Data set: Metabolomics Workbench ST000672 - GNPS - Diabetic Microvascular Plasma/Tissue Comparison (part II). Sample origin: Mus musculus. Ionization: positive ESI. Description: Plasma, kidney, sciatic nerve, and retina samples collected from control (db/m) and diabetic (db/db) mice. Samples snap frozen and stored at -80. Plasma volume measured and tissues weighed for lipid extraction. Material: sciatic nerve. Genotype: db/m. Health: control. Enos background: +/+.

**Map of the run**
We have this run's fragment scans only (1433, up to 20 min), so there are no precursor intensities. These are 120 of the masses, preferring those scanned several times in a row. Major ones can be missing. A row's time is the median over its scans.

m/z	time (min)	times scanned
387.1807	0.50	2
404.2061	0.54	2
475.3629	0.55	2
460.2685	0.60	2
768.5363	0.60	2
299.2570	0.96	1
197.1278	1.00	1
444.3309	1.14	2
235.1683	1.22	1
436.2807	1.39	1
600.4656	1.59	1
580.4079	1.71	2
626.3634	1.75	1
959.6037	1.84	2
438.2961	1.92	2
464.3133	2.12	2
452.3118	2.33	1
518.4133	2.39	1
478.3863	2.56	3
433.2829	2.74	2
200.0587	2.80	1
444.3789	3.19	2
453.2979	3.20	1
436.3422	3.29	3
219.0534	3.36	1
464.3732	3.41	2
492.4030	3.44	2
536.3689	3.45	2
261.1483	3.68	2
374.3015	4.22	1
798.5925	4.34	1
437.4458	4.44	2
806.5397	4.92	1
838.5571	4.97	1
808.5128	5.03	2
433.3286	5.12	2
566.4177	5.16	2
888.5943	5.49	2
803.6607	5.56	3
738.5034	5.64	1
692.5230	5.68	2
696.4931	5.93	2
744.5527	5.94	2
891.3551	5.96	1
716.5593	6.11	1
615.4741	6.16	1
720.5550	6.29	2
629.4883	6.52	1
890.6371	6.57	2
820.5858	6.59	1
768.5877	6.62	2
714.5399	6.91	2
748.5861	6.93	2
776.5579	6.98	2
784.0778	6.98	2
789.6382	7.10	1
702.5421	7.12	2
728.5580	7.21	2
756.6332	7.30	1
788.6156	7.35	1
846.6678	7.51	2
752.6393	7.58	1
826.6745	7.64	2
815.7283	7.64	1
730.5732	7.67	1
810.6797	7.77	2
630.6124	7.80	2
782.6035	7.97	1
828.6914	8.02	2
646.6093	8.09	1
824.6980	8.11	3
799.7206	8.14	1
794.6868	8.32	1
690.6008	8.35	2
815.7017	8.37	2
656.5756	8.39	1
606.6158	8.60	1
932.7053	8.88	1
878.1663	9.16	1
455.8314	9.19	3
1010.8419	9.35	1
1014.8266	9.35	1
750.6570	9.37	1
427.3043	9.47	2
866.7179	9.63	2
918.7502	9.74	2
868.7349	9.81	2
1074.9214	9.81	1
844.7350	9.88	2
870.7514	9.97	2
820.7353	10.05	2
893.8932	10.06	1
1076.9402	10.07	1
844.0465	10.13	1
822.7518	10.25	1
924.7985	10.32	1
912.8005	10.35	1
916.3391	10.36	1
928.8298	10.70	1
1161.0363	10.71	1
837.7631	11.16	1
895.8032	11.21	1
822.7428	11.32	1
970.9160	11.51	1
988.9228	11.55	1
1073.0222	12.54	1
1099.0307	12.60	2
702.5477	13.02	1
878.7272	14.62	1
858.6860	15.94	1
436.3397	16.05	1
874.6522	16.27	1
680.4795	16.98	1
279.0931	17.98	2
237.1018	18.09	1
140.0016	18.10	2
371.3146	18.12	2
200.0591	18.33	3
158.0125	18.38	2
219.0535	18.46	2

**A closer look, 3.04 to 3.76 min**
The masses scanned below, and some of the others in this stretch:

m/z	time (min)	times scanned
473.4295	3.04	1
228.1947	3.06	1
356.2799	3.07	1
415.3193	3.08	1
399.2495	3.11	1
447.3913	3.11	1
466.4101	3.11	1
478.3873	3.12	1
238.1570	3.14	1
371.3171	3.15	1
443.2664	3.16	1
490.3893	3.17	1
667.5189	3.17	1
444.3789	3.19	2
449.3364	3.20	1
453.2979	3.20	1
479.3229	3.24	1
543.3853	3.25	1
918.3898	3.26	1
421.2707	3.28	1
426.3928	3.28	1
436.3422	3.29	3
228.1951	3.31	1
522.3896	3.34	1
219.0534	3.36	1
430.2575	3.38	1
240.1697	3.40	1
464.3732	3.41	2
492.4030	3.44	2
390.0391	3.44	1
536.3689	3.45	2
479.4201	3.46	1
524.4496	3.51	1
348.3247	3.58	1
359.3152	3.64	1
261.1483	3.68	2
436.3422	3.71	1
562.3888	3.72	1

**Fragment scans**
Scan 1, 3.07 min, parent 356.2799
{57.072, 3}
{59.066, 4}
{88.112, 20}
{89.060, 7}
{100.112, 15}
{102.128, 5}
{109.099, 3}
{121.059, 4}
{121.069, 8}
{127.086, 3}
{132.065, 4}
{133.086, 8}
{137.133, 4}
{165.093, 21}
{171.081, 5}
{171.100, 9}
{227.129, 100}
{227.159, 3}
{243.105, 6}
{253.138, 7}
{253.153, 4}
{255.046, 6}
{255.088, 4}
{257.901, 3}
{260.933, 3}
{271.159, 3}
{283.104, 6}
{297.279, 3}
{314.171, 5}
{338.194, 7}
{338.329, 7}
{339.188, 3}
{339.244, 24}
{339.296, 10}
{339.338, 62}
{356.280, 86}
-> Ion formula probably C20H38NO4+.

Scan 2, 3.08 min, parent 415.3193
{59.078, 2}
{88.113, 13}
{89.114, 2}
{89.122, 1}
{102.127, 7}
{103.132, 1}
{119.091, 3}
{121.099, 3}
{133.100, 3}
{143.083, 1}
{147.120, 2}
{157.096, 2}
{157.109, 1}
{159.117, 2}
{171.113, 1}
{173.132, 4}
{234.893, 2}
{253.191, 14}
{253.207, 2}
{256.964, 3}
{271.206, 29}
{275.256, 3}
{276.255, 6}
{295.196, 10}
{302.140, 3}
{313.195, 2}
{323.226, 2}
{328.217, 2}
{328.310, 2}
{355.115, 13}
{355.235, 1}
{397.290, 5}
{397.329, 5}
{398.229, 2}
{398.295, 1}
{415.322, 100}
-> Tentatively diosgenin, CC1CCC2(OC1)OC1CC3C4CC=C5CC(O)CCC5(C)C4CCC3(C)C1C2C or a related isomer (C27H42O3, [M+H]+).

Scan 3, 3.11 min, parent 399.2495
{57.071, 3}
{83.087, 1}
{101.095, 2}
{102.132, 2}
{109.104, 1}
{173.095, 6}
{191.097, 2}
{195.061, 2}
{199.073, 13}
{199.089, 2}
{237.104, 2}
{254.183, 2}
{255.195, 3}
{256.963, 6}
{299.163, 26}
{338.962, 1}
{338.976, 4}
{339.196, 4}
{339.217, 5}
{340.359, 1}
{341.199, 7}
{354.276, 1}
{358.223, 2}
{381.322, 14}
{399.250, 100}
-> Tentatively Tri(butoxyethyl)phosphate, CCCCOCCOP(=O)(OCCOCCCC)OCCOCCCC or a related isomer (C18H39O7P, [M+H]+). Likely class: Organic phosphoric acids and derivatives.
Chance of each structure for C18H39O7P [M+H]+: Tri(butoxyethyl)phosphate, CCCCOCCOP(=O)(OCCOCCCC)OCCOCCCC (0.43); tris[1-(2-methylpropoxy)ethyl] phosphate, CC(C)COC(C)OP(=O)(OC(C)OCC(C)C)OC(C)OCC(C)C (0.05); none of these (0.52)

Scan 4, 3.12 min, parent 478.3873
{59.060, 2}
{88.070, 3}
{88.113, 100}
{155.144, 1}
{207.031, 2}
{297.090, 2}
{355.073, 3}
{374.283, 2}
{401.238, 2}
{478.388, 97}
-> Ion formula C29H52NO4+; adduct and structure open.

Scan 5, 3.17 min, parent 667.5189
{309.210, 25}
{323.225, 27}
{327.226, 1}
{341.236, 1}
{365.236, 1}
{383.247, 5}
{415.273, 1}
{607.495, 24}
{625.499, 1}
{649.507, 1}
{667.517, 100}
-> Ranked ion formulas (unconfirmed): C45H67N2O2+ 0.30. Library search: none.

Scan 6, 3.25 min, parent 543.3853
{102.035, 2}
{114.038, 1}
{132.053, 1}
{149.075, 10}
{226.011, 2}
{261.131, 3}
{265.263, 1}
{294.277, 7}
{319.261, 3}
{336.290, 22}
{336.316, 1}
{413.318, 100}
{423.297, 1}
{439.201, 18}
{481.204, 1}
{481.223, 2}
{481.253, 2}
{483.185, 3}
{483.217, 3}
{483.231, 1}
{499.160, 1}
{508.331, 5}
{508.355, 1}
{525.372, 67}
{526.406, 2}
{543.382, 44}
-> Likely formula C29H54N2O5S ([M+H]+, ion C29H55N2O5S+).
Chance of each structure for C29H54N2O5S [M+H]+: CCCCCCCCC=CCCCCCCCC(=O)SCCNC(=O)CCNC(=O)C(O)C(C)(C)CO (in silico) (0.17); none of these (0.83)

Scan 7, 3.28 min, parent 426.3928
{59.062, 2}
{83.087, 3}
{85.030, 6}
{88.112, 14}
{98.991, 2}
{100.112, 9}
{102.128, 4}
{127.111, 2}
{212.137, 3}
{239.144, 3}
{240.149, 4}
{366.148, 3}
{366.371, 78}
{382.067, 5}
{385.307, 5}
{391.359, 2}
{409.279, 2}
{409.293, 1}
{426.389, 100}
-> Precursor loses C2H4O2 to 366.371. Ranked ion formulas (unconfirmed): C26H52NO3+ 0.82. The first would be C26H51NO3 as [M+H]+. Under C26H52NO3+: assigned product ions: 366.371 C24H48NO+, 102.128 C6H16N+, 100.112 C6H14N+, 88.112 C5H14N+. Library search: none.

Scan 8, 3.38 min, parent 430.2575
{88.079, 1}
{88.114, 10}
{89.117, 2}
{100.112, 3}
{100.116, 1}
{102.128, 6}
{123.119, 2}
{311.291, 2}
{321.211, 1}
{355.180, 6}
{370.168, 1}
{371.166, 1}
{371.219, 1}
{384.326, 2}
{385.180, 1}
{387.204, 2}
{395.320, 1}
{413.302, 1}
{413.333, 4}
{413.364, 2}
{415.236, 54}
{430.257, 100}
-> By mass alone: 102.128 C6H16N+. Ranked ion formulas (unconfirmed): C25H36NO5+ 0.34. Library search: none.

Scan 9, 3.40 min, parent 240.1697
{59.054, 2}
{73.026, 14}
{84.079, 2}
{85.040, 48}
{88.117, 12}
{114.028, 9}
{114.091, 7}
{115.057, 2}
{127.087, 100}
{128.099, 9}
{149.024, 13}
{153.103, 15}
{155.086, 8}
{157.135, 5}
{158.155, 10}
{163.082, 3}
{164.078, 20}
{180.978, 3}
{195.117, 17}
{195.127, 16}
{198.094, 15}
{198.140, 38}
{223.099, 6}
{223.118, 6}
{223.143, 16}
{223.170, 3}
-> Assigned product ions: 223.143 C12H19N2O2+, 127.087 C6H11N2O+, 85.040 C3H5N2O+. Likely formula C12H21N3O2 ([M+H]+, ion C12H22N3O2+).

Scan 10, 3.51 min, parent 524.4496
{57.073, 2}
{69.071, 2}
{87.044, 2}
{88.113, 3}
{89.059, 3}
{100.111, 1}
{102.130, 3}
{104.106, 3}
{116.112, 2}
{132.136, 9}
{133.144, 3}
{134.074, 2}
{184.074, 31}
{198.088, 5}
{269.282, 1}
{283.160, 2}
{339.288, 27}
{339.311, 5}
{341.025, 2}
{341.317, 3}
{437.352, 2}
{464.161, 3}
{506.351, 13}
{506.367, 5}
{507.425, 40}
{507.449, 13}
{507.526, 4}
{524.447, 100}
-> Precursor loses NH3 to 507.425. By mass alone: 133.144 C5H17N4+, 89.059 C4H9O2+, 88.113 C5H14N+. Formula: undetermined. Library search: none.

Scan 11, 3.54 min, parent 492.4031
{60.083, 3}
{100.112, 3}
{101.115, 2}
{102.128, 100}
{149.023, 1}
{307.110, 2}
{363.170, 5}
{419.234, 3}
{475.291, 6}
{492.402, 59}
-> Ion formula probably C30H54NO4+. This scan alone may not settle the call.

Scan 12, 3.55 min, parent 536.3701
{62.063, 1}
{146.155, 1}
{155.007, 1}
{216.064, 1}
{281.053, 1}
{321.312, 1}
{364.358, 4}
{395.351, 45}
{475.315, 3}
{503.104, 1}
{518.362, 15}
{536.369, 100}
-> lysophosphatidylethanolamine; LPE 22:1; C27H54NO7P; [M+H]+. Double-bond position and branching are not determined.

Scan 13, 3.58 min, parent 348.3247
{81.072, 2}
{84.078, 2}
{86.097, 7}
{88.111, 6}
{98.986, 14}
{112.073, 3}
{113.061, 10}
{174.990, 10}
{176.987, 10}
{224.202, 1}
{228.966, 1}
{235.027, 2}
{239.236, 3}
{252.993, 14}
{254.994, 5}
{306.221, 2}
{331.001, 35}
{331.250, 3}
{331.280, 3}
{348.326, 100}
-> By mass alone: 113.061 C6H9O2+, 88.111 C5H14N+, 86.097 C5H12N+. Possible markers: 86.097 (leucine or isoleucine immonium). Formula: undetermined. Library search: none.

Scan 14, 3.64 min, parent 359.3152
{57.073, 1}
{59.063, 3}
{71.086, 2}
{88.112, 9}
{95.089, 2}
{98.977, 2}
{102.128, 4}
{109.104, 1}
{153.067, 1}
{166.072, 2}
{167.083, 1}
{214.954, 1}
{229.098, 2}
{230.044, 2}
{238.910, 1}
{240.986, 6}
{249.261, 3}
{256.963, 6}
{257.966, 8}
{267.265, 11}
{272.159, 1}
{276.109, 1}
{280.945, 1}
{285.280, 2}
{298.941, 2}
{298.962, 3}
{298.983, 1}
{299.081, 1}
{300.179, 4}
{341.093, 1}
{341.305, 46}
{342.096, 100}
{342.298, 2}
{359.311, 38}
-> Precursor loses H2O to 341.305. Ion formula C21H43O4+; adduct and structure open.

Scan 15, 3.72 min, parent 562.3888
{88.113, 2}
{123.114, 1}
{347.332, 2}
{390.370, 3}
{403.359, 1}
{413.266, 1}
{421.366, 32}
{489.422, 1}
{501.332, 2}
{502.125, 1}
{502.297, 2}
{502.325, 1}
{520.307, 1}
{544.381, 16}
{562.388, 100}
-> Ion formula C29H57NO7P+; adduct and structure open. Likely class: Glycerophospholipids.

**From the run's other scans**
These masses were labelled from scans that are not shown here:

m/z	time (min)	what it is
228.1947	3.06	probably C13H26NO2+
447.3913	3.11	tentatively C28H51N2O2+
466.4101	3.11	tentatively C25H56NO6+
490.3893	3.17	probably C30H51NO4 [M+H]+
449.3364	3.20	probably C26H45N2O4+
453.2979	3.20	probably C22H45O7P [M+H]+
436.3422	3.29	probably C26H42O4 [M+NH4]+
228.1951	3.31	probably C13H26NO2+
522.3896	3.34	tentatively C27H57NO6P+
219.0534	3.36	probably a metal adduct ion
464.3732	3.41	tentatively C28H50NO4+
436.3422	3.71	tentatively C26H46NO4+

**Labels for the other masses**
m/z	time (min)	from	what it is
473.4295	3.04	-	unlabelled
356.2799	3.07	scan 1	tentatively C20H38NO4+
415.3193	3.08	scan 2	tentatively diosgenin or an isomer, C27H42O3 [M+H]+
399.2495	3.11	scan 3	tentatively Tri(butoxyethyl)phosphate or an isomer, C18H39O7P [M+H]+, usually a lab contaminant
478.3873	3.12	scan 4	C29H52NO4+
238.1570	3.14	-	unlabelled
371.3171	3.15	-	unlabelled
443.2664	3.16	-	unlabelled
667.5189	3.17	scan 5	unlabelled
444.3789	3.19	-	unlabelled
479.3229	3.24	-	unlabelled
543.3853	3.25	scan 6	probably C29H54N2O5S [M+H]+
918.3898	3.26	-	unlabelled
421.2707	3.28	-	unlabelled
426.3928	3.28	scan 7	unlabelled
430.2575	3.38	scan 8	unlabelled
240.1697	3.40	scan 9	probably C12H21N3O2 [M+H]+
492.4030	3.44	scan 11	tentatively C30H54NO4+
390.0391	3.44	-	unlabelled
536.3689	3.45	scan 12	LPE 22:1, C27H54NO7P [M+H]+
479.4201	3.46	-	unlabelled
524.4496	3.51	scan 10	unlabelled
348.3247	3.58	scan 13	unlabelled
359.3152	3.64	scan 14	probably C21H43O4+
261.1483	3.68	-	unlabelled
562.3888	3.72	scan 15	C29H57NO7P+